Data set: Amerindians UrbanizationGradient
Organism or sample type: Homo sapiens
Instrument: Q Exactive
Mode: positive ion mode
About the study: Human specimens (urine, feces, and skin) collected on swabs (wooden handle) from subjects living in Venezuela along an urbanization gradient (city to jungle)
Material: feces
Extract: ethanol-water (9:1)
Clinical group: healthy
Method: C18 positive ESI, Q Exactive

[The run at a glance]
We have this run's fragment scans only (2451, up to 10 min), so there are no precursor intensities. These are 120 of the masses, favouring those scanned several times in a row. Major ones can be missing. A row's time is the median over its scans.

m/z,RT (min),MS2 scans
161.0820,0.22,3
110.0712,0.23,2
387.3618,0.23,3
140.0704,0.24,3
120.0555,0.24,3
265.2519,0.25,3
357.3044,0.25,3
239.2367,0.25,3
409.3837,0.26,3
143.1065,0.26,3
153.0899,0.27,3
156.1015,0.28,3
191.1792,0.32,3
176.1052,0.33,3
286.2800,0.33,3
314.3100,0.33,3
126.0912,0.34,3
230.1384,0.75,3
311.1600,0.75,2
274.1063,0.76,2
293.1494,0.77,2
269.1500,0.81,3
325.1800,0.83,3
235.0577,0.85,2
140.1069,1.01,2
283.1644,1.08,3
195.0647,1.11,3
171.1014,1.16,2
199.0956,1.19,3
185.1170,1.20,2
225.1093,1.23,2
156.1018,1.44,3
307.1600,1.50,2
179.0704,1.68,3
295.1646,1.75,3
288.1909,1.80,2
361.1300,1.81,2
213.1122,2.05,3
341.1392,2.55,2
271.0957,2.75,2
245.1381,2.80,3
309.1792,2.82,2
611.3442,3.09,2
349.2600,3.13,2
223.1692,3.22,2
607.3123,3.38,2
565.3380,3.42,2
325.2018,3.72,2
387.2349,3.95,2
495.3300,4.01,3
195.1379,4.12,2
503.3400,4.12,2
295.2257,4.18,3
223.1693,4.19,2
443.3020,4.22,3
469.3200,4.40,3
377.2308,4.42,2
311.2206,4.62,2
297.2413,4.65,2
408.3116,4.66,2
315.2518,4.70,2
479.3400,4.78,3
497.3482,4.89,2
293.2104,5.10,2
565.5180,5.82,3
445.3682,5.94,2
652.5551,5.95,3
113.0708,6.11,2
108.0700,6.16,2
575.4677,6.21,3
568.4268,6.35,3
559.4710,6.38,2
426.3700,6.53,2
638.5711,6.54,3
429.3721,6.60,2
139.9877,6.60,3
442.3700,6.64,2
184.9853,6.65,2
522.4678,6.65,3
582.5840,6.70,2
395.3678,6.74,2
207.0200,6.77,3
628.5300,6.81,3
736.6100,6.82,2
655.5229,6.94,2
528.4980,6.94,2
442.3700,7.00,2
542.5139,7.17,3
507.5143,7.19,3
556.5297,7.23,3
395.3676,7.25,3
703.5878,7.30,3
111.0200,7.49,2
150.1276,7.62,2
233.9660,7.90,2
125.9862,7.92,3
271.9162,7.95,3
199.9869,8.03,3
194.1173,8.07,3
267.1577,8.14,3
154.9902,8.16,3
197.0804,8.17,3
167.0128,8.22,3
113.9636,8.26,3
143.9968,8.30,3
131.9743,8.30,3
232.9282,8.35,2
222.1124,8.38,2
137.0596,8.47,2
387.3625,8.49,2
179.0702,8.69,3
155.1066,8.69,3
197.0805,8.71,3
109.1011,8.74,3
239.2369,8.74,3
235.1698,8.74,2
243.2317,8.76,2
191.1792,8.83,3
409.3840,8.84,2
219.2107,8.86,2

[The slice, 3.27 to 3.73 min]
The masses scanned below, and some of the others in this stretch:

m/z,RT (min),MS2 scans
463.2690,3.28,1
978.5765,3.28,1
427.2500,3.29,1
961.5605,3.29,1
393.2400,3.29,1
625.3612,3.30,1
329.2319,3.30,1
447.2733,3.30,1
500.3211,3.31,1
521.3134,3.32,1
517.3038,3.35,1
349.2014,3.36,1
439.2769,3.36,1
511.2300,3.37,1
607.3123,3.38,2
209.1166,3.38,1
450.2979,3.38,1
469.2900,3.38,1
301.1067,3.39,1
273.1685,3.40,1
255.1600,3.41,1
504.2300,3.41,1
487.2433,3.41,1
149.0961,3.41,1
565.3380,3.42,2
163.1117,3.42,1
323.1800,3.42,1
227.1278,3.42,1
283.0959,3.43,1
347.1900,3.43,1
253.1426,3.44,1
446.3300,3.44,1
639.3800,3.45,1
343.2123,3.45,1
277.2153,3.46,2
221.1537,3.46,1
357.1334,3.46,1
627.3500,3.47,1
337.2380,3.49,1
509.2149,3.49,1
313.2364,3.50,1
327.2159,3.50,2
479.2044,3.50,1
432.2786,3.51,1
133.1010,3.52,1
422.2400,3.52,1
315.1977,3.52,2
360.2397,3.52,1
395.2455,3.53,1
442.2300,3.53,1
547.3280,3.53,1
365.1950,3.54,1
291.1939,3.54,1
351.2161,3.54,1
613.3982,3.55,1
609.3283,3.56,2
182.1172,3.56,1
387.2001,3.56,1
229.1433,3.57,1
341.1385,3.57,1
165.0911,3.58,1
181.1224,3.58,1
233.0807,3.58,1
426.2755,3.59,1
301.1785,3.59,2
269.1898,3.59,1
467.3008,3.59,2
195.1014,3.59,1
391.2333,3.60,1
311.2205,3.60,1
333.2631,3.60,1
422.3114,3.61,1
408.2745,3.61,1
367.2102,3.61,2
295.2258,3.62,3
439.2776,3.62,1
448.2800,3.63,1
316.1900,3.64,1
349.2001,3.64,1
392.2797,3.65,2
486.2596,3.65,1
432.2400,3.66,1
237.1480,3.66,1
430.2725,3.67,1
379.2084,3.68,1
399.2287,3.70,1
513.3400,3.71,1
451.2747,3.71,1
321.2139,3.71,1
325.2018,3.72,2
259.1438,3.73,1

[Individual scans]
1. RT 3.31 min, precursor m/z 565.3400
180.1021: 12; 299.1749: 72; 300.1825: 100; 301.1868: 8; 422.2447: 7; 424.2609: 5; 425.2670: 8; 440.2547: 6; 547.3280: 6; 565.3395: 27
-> Candidate ion formulas, none certain: C30H50N2O6P+ 0.10.

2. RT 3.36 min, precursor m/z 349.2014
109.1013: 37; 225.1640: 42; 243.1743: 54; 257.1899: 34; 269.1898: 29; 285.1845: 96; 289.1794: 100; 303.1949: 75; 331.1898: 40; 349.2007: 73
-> Likely formula C20H28O5 ([M+H]+, ion C20H29O5+).
Possible structures for C20H28O5 [M+H]+ (probability):
5% CC(=O)OC1CCC2(C)C(C1)CC1OC3OC(=O)C4(C)CCC2C1C34
5% Gibberellin A53, C=C1CC23CC1(O)CCC2C1(C)CCCC(C)(C(=O)O)C1C3C(=O)O
90% not listed
Peak formulas, by exact mass:
m/z 109.1013 C8H13+
m/z 225.1640 C17H21+
m/z 243.1743 C17H23O+
m/z 257.1899 C18H25O+ (loss of C2H4O4)
m/z 269.1898 C19H25O+ (loss of CH4O4)
m/z 285.1845 C19H25O2+ (loss of CH2O2 + H2O)
m/z 289.1794 C18H25O3+ (loss of C2H4O2)
m/z 303.1949 C19H27O3+ (loss of CH2O2)
m/z 331.1898 C20H27O4+ (loss of H2O)
m/z 349.2007 precursor

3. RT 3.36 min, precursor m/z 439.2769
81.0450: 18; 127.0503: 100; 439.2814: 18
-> Candidate ion formulas, none certain: C23H39N2O6+ 0.27. Low-mass fragments fit 81.0450 C4H5N2+.

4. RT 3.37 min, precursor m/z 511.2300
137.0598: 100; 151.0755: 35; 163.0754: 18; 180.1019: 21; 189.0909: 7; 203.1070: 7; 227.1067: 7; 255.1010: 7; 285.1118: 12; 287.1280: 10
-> Ion formula probably C29H35O8+.
Peak formulas, by exact mass:
m/z 137.0598 C8H9O2+
m/z 151.0755 C9H11O2+
m/z 163.0754 C10H11O2+
m/z 189.0909 C12H13O2+
m/z 203.1070 C13H15O2+
m/z 227.1067 C15H15O2+
m/z 255.1010 C16H15O3+
m/z 285.1118 C17H17O4+
m/z 287.1280 C17H19O4+

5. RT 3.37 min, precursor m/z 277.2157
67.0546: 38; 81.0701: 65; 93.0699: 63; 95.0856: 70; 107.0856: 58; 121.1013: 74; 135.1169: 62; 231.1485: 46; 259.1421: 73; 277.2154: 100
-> Ion formula C18H29O2+; adduct and structure open.
Peak formulas, by exact mass:
m/z 67.0546 C5H7+
m/z 81.0701 C6H9+
m/z 93.0699 C7H9+
m/z 95.0856 C7H11+
m/z 107.0856 C8H11+
m/z 277.2154 precursor

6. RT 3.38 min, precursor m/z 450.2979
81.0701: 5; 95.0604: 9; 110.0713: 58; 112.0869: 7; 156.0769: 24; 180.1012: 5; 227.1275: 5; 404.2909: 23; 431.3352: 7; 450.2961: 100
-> Likely formula C24H39N3O5 ([M+H]+, ion C24H40N3O5+). Class: Carboxylic acids and derivatives. A better scan would help confirm this.
Peak formulas, by exact mass:
m/z 81.0701 C6H9+
m/z 95.0604 C5H7N2+
m/z 110.0713 C5H8N3+
m/z 112.0869 C5H10N3+
m/z 156.0769 C6H10N3O2+
m/z 180.1012 C10H14NO2+
m/z 227.1275 C12H19O4+
m/z 404.2909 C23H38N3O3+ (loss of CH2O2)
m/z 450.2961 precursor

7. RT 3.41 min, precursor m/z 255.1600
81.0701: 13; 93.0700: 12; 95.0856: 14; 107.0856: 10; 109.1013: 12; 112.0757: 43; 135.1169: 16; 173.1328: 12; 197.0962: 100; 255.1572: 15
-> Ion formula probably C14H23O4+. Some main peaks are unassigned, so the spectrum may be mixed.

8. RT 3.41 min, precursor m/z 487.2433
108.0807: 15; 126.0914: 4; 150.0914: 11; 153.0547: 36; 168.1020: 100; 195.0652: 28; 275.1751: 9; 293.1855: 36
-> Candidate ion formulas, none certain: C26H35N2O7+ 0.28. Low-mass fragments fit 108.0807 C7H10N+.

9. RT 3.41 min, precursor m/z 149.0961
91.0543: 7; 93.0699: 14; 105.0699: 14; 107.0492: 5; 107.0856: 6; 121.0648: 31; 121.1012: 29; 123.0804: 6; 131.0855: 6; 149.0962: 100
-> Ion formula C10H13O+; adduct and structure open.
Peak formulas, by exact mass:
m/z 91.0543 C7H7+ (loss of C3H6O)
m/z 93.0699 C7H9+ (loss of C3H4O)
m/z 105.0699 C8H9+ (loss of C2H4O)
m/z 107.0492 C7H7O+ (loss of C3H6)
m/z 107.0856 C8H11+ (loss of C2H2O)
m/z 121.0648 C8H9O+ (loss of C2H4)
m/z 123.0804 C8H11O+ (loss of C2H2)
m/z 131.0855 C10H11+ (loss of H2O)
m/z 149.0962 precursor

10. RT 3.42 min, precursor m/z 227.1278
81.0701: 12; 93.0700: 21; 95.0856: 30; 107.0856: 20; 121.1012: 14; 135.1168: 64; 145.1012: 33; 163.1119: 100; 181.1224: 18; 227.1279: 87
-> Ion formula C12H19O4+; adduct and structure open.
Peak formulas, by exact mass:
m/z 81.0701 C6H9+
m/z 93.0700 C7H9+
m/z 95.0856 C7H11+
m/z 107.0856 C8H11+
m/z 145.1012 C11H13+
m/z 163.1119 C11H15O+ (loss of CH2O2 + H2O)
m/z 181.1224 C11H17O2+ (loss of CH2O2)
m/z 227.1279 precursor

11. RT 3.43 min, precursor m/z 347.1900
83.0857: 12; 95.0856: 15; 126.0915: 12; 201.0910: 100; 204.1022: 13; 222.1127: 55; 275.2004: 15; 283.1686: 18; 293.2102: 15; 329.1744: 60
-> Low-mass fragments fit 95.0856 C7H11+, 83.0857 C6H11+.

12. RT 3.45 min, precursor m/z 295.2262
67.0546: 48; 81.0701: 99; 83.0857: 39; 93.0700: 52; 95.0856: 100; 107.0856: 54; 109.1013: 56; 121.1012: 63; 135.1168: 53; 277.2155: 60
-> Ion formula C18H31O3+; adduct and structure open.
Peak formulas, by exact mass:
m/z 67.0546 C5H7+
m/z 81.0701 C6H9+
m/z 83.0857 C6H11+
m/z 93.0700 C7H9+
m/z 95.0856 C7H11+
m/z 107.0856 C8H11+
m/z 109.1013 C8H13+
m/z 277.2155 C18H29O2+ (loss of H2O)

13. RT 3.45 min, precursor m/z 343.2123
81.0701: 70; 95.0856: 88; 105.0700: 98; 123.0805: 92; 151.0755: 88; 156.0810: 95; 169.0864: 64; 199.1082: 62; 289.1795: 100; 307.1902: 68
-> Likely formula C18H30O6 ([M+H]+, ion C18H31O6+).
Peak formulas, by exact mass:
m/z 81.0701 C6H9+
m/z 95.0856 C7H11+
m/z 105.0700 C8H9+
m/z 123.0805 C8H11O+
m/z 151.0755 C9H11O2+
m/z 169.0864 C9H13O3+
m/z 289.1795 C18H25O3+ (loss of 3 H2O)
m/z 307.1902 C18H27O4+ (loss of 2 H2O)

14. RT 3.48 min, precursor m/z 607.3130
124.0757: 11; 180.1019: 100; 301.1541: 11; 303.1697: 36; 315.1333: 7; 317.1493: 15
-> Ion formula probably C33H43N4O7+. Class: Tetrapyrroles and derivatives.
Peak formulas, by exact mass:
m/z 124.0757 C7H10NO+
m/z 180.1019 C10H14NO2+
m/z 301.1541 C17H21N2O3+
m/z 303.1697 C17H23N2O3+
m/z 315.1333 C17H19N2O4+
m/z 317.1493 C17H21N2O4+

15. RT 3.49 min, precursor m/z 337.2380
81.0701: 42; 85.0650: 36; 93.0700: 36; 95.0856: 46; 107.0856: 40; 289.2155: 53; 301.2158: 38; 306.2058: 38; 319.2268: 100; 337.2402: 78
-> Likely formula C20H32O4 ([M+H]+, ion C20H33O4+).
Peak formulas, by exact mass:
m/z 81.0701 C6H9+
m/z 85.0650 C5H9O+
m/z 93.0700 C7H9+
m/z 95.0856 C7H11+
m/z 107.0856 C8H11+
m/z 289.2155 C19H29O2+ (loss of CH4O2)
m/z 301.2158 C20H29O2+ (loss of 2 H2O)
m/z 319.2268 C20H31O3+ (loss of H2O)
m/z 337.2402 precursor

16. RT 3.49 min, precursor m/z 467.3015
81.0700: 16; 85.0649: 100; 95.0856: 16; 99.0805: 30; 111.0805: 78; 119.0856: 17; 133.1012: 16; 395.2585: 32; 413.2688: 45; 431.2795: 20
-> Likely formula C26H42O7 ([M+H]+, ion C26H43O7+).
Peak formulas, by exact mass:
m/z 81.0700 C6H9+
m/z 85.0649 C5H9O+
m/z 95.0856 C7H11+
m/z 99.0805 C6H11O+
m/z 111.0805 C7H11O+
m/z 119.0856 C9H11+
m/z 395.2585 C26H35O3+
m/z 413.2688 C26H37O4+ (loss of 3 H2O)
m/z 431.2795 C26H39O5+ (loss of 2 H2O)

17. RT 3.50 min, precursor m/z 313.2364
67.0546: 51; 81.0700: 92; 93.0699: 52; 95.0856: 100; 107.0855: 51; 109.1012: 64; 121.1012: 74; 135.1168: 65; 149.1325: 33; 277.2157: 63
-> Ion formula C18H33O4+; adduct and structure open.
Peak formulas, by exact mass:
m/z 67.0546 C5H7+
m/z 81.0700 C6H9+
m/z 93.0699 C7H9+
m/z 95.0856 C7H11+
m/z 107.0855 C8H11+
m/z 109.1012 C8H13+
m/z 149.1325 C11H17+
m/z 277.2157 C18H29O2+ (loss of 2 H2O)

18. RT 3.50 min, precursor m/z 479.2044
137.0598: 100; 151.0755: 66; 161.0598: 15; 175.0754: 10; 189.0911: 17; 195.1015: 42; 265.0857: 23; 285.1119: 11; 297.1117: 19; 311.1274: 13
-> Ion formula probably C28H31O7+.
Peak formulas, by exact mass:
m/z 137.0598 C8H9O2+
m/z 151.0755 C9H11O2+
m/z 161.0598 C10H9O2+
m/z 175.0754 C11H11O2+
m/z 189.0911 C12H13O2+
m/z 195.1015 C11H15O3+
m/z 265.0857 C17H13O3+
m/z 285.1119 C17H17O4+
m/z 297.1117 C18H17O4+
m/z 311.1274 C19H19O4+

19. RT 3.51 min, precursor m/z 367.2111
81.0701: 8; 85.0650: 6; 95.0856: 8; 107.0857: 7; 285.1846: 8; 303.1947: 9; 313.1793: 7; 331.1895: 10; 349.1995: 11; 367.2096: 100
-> Ion formula C20H31O6+; adduct and structure open.
Peak formulas, by exact mass:
m/z 81.0701 C6H9+
m/z 85.0650 C5H9O+
m/z 95.0856 C7H11+
m/z 107.0857 C8H11+
m/z 285.1846 C19H25O2+
m/z 303.1947 C19H27O3+ (loss of CH2O2 + H2O)
m/z 313.1793 C20H25O3+ (loss of 3 H2O)
m/z 331.1895 C20H27O4+ (loss of 2 H2O)
m/z 349.1995 C20H29O5+ (loss of H2O)
m/z 367.2096 precursor

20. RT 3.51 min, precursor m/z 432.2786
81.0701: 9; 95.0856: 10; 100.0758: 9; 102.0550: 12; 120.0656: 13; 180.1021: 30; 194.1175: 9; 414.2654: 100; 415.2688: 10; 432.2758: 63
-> Candidate ion formulas, none certain: C22H42NO5S+ 0.52. The first would be C22H41NO5S as [M+H]+. If C22H42NO5S+: peaks explained: 414.2654 C22H40NO4S+, 194.1175 C11H16NO2+, 180.1021 C10H14NO2+, 120.0656 C4H10NO3+, 102.0550 C4H8NO2+, 100.0758 C5H10NO+, 95.0856 C7H11+, 81.0701 C6H9+.

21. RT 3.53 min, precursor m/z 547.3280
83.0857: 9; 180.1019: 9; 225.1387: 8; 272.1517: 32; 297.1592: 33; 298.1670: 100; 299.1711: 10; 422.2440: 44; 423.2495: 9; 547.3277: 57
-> Ion formula probably C32H43N4O4+. A better scan would help confirm this.
Peak formulas, by exact mass:
m/z 83.0857 C6H11+
m/z 180.1019 C10H14NO2+
m/z 225.1387 C15H17N2+
m/z 272.1517 C16H20N2O2+•
m/z 297.1592 C18H21N2O2+
m/z 298.1670 C18H22N2O2+•
m/z 422.2440 C25H32N3O3+
m/z 547.3277 precursor

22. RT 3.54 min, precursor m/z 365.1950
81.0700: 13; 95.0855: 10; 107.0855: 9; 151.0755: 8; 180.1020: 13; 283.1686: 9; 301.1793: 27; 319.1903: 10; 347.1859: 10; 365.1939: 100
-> Comes out with scan 13, and the two masses fit one molecule, C18H30O6, as [M+H]+ there and [M+Na]+ here. From this scan alone: Likely formula C20H28O6 ([M+H]+, ion C20H29O6+).
Possible structures for C20H28O6 [M+H]+ (probability):
9% Amarolide, CC1CC(O)C(=O)C2(C)C1CC1OC(=O)CC3C(C)C(=O)C(O)C2C13C
3% CC12CCCC3(C)C1C(CC1(CO1)C31CCC3(COC(O)C3)O1)OC2=O
88% not listed
Peak formulas, by exact mass:
m/z 81.0700 C6H9+
m/z 95.0855 C7H11+
m/z 107.0855 C8H11+
m/z 151.0755 C9H11O2+
m/z 283.1686 C19H23O2+
m/z 301.1793 C19H25O3+ (loss of CH2O2 + H2O)
m/z 319.1903 C19H27O4+ (loss of CH2O2)
m/z 347.1859 C20H27O5+ (loss of H2O)
m/z 365.1939 precursor

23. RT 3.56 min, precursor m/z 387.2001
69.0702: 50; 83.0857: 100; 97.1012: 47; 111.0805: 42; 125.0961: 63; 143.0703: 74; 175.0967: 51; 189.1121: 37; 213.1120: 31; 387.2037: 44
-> Likely formula C19H30O8 ([M+H]+, ion C19H31O8+).
Peak formulas, by exact mass:
m/z 69.0702 C5H9+
m/z 83.0857 C6H11+
m/z 97.1012 C7H13+
m/z 111.0805 C7H11O+
m/z 125.0961 C8H13O+
m/z 143.0703 C7H11O3+
m/z 175.0967 C8H15O4+
m/z 189.1121 C9H17O4+
m/z 213.1120 C11H17O4+
m/z 387.2037 precursor

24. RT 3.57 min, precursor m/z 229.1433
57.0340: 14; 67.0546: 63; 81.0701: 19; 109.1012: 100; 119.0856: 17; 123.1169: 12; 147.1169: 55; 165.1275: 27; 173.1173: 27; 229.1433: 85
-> Ion formula C12H21O4+; adduct and structure open.
Peak formulas, by exact mass:
m/z 57.0340 C3H5O+
m/z 67.0546 C5H7+
m/z 81.0701 C6H9+
m/z 109.1012 C8H13+
m/z 119.0856 C9H11+
m/z 123.1169 C9H15+
m/z 147.1169 C11H15+
m/z 165.1275 C11H17O+ (loss of CH2O2 + H2O)
m/z 173.1173 C9H17O3+ (loss of C3H4O)
m/z 229.1433 precursor

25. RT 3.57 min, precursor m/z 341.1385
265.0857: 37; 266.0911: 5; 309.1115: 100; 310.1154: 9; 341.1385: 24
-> Ion formula C20H21O5+; adduct and structure open.
Peak formulas, by exact mass:
m/z 265.0857 C17H13O3+ (loss of C3H8O2)
m/z 309.1115 C19H17O4+ (loss of CH4O)
m/z 341.1385 precursor

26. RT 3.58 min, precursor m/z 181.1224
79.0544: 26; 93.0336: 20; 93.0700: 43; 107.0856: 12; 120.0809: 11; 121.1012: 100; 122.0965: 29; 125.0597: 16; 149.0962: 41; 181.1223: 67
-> Candidate ion formulas, none certain: C11H17O2+ 0.83. If C11H17O2+: fragment formulas: 149.0962 C10H13O+, 125.0597 C7H9O2+, 107.0856 C8H11+, 93.0700 C7H9+, 93.0336 C6H5O+, 79.0544 C6H7+. Losses from the precursor: CH4O to 149.0962, C4H8 to 125.0597.

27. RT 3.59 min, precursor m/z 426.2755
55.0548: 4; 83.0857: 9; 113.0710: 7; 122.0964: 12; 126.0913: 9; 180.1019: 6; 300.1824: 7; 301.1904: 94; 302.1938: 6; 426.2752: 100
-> Ion formula probably C25H36N3O3+.
Peak formulas, by exact mass:
m/z 55.0548 C4H7+
m/z 83.0857 C6H11+
m/z 113.0710 C5H9N2O+
m/z 122.0964 C8H12N+
m/z 126.0913 C7H12NO+
m/z 180.1019 C10H14NO2+
m/z 301.1904 C18H25N2O2+
m/z 426.2752 precursor

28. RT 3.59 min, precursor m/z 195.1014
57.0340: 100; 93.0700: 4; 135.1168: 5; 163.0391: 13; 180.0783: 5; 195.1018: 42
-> Ion formula C11H15O3+; adduct and structure open.
Peak formulas, by exact mass:
m/z 57.0340 C3H5O+
m/z 93.0700 C7H9+
m/z 195.1018 precursor

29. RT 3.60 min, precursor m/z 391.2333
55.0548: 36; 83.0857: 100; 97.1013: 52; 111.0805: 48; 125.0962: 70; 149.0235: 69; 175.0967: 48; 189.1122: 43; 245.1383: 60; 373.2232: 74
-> Ion formula probably C19H35O8+.
Peak formulas, by exact mass:
m/z 55.0548 C4H7+
m/z 83.0857 C6H11+
m/z 97.1013 C7H13+
m/z 111.0805 C7H11O+
m/z 125.0962 C8H13O+
m/z 149.0235 C8H5O3+
m/z 175.0967 C8H15O4+
m/z 189.1122 C9H17O4+
m/z 245.1383 C12H21O5+
m/z 373.2232 C19H33O7+ (loss of H2O)

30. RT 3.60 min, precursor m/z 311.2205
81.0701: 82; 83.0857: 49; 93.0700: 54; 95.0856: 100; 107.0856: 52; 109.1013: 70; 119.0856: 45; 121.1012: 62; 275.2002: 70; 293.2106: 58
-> Ion formula C18H31O4+; adduct and structure open. Class: Fatty Acyls.
Peak formulas, by exact mass:
m/z 81.0701 C6H9+
m/z 83.0857 C6H11+
m/z 93.0700 C7H9+
m/z 95.0856 C7H11+
m/z 107.0856 C8H11+
m/z 109.1013 C8H13+
m/z 119.0856 C9H11+
m/z 275.2002 C18H27O2+ (loss of 2 H2O)
m/z 293.2106 C18H29O3+ (loss of H2O)

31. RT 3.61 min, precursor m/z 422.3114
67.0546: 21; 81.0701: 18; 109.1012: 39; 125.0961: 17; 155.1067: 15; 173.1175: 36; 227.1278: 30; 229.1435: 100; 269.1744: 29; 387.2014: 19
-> A weak lead: MG 18:1;O3, C21H40O7, [M+NH4]+.
Peak formulas, by exact mass:
m/z 67.0546 C5H7+
m/z 81.0701 C6H9+
m/z 109.1012 C8H13+
m/z 125.0961 C8H13O+
m/z 155.1067 C9H15O2+
m/z 173.1175 C9H17O3+
m/z 227.1278 C12H19O4+
m/z 229.1435 C12H21O4+

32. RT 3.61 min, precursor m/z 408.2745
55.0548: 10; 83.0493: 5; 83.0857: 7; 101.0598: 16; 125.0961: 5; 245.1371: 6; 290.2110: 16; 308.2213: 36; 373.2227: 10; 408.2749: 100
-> Likely formula C23H37NO5 ([M+H]+, ion C23H38NO5+).
Peak formulas, by exact mass:
m/z 55.0548 C4H7+
m/z 83.0493 C5H7O+
m/z 83.0857 C6H11+
m/z 101.0598 C5H9O2+
m/z 125.0961 C8H13O+
m/z 245.1371 C12H21O5+
m/z 290.2110 C18H28NO2+
m/z 308.2213 C18H30NO3+
m/z 408.2749 precursor

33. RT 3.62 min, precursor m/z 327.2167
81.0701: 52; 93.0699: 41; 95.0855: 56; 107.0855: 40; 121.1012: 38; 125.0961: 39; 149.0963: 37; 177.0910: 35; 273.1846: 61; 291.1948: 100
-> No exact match. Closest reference: FA 18:2;O3 ([M+H-H2O]+ 311.2217), shifted by +15.9949 (+O). That gives C18H31O5+. Suggests an extra oxygen (hydroxylated or oxidized form). The scaffold is a hypothesis.
Peak formulas, by exact mass:
m/z 81.0701 C6H9+
m/z 93.0699 C7H9+
m/z 95.0855 C7H11+
m/z 107.0855 C8H11+
m/z 125.0961 C8H13O+
m/z 149.0963 C10H13O+
m/z 273.1846 C18H25O2+ (loss of 3 H2O)
m/z 291.1948 C18H27O3+ (loss of 2 H2O)

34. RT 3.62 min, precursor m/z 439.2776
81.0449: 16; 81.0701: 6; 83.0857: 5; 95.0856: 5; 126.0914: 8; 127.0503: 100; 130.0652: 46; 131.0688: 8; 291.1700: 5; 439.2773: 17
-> Low-mass fragments fit 130.0652 C9H8N+, 81.0701 C6H9+, 81.0449 C4H5N2+.

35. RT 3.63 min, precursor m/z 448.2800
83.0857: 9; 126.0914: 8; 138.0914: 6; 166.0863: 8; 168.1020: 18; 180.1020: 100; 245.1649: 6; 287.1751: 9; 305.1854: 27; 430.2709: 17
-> Ion formula probably C24H38N3O5+.
Peak formulas, by exact mass:
m/z 83.0857 C6H11+
m/z 126.0914 C7H12NO+
m/z 138.0914 C8H12NO+
m/z 166.0863 C9H12NO2+
m/z 168.1020 C9H14NO2+
m/z 180.1020 C10H14NO2+
m/z 245.1649 C15H21N2O+
m/z 287.1751 C17H23N2O2+
m/z 305.1854 C17H25N2O3+
m/z 430.2709 C24H36N3O4+ (loss of H2O)

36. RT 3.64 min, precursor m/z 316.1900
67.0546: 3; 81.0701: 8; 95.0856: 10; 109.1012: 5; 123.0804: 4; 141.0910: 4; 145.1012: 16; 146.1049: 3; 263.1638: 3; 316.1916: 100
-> Ion formula probably C19H26NO3+.
Peak formulas, by exact mass:
m/z 67.0546 C5H7+
m/z 81.0701 C6H9+
m/z 95.0856 C7H11+
m/z 109.1012 C8H13+
m/z 123.0804 C8H11O+
m/z 141.0910 C8H13O2+
m/z 145.1012 C11H13+
m/z 263.1638 C16H23O3+ (loss of C3H3N)
m/z 316.1916 precursor

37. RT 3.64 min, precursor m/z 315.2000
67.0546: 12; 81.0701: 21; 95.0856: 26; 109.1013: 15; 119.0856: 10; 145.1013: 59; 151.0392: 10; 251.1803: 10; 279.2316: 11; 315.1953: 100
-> Low-mass fragments fit 109.1013 C8H13+, 95.0856 C7H11+, 81.0701 C6H9+, 67.0546 C5H7+.

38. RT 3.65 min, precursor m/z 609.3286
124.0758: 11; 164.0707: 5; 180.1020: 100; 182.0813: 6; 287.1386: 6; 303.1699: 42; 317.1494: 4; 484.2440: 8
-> Likely formula C33H44N4O7 ([M+H]+, ion C33H45N4O7+). Class: Tetrapyrroles and derivatives.
Peak formulas, by exact mass:
m/z 124.0758 C7H10NO+
m/z 164.0707 C9H10NO2+
m/z 180.1020 C10H14NO2+
m/z 182.0813 C9H12NO3+
m/z 287.1386 C16H19N2O3+
m/z 303.1699 C17H23N2O3+
m/z 317.1494 C17H21N2O4+
m/z 484.2440 C26H34N3O6+

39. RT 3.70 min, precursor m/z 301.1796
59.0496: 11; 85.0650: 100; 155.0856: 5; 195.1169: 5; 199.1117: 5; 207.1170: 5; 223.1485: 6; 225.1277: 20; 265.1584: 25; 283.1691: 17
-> Ion formula C19H25O3+; adduct and structure open.
Peak formulas, by exact mass:
m/z 59.0496 C3H7O+
m/z 85.0650 C5H9O+
m/z 155.0856 C12H11+
m/z 195.1169 C15H15+
m/z 199.1117 C14H15O+
m/z 207.1170 C16H15+
m/z 223.1485 C17H19+ (loss of C2H6O3)
m/z 225.1277 C16H17O+ (loss of C3H8O2)
m/z 265.1584 C19H21O+ (loss of 2 H2O)
m/z 283.1691 C19H23O2+ (loss of H2O)

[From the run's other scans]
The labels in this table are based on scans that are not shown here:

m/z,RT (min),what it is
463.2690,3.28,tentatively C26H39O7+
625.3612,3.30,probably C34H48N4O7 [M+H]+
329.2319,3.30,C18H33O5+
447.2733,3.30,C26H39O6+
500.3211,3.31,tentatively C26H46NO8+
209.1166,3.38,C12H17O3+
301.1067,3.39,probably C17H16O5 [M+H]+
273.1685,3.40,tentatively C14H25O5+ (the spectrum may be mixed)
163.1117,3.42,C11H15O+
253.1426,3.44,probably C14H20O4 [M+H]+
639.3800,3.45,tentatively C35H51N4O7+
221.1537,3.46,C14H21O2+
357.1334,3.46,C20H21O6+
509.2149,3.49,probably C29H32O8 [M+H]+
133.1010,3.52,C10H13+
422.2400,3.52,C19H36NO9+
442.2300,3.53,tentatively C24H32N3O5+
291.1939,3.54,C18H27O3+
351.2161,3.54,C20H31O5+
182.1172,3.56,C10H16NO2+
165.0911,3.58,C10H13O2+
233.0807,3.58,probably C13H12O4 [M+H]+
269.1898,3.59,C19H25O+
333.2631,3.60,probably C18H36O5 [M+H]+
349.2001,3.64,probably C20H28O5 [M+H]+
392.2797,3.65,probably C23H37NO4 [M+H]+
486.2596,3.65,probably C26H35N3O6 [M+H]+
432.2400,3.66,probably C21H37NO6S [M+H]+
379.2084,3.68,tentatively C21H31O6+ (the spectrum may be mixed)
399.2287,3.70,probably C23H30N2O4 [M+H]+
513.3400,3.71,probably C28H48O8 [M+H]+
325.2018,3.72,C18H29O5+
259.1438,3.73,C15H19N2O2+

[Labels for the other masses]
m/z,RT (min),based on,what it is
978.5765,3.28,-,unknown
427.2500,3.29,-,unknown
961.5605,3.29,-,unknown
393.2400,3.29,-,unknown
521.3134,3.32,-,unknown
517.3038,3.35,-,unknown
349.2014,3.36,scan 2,probably C20H28O5 [M+H]+
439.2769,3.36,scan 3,unknown
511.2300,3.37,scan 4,tentatively C29H35O8+
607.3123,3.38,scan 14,tentatively C33H43N4O7+
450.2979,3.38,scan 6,probably C24H39N3O5 [M+H]+
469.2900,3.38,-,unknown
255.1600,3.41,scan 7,tentatively C14H23O4+ (the spectrum may be mixed)
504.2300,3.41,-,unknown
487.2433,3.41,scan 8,unknown
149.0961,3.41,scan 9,C10H13O+
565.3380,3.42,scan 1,unknown
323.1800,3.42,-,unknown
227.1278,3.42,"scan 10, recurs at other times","C12H19O4+ (perhaps background, or a peak's tail)"
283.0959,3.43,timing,probably [M+H-H2O]+ of the molecule that gives 301.1067 (C17H16O5)
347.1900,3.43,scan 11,unknown
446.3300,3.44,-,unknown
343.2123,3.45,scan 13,probably C18H30O6 [M+H]+
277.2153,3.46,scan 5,C18H29O2+
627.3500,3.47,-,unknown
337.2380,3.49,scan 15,probably C20H32O4 [M+H]+
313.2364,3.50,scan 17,C18H33O4+
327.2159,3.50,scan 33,C18H31O5+
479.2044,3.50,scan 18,tentatively C28H31O7+
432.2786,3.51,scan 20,unknown
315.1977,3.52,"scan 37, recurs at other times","unknown (perhaps background, or a peak's tail)"
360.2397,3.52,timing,probably [M+NH4]+ of the molecule that gives 343.2123 (C18H30O6)
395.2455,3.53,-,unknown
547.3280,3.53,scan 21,tentatively C32H43N4O4+
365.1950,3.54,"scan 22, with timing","probably C20H28O6 [M+H]+, though it may just be [M+Na]+ of the molecule that gives 343.2123 (C18H30O6)"
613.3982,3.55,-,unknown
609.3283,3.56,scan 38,probably C33H44N4O7 [M+H]+
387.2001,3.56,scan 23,probably C19H30O8 [M+H]+
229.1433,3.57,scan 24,C12H21O4+
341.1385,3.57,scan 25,C20H21O5+
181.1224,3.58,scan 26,unknown
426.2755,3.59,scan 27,tentatively C25H36N3O3+
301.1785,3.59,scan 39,C19H25O3+
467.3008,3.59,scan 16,probably C26H42O7 [M+H]+
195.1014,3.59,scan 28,C11H15O3+
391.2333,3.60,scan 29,tentatively C19H35O8+
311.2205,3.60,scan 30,C18H31O4+
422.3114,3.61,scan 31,"tentatively MG 18:1;O3, C21H40O7 [M+NH4]+"
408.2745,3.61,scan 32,probably C23H37NO5 [M+H]+
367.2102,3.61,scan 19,C20H31O6+
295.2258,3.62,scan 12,C18H31O3+
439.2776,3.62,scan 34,unknown
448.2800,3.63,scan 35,tentatively C24H38N3O5+
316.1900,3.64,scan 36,tentatively C19H26NO3+
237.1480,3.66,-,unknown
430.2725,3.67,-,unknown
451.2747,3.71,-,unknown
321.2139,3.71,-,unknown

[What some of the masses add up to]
- At 3.39 min, 2 masses probably come from one molecule, C17H16O5: 301.1067 [M+H]+ and 283.0959 [M+H-H2O]+.
- At 3.45 min, 2 masses probably come from one molecule, C18H30O6: 343.2123 [M+H]+ and 360.2397 [M+NH4]+.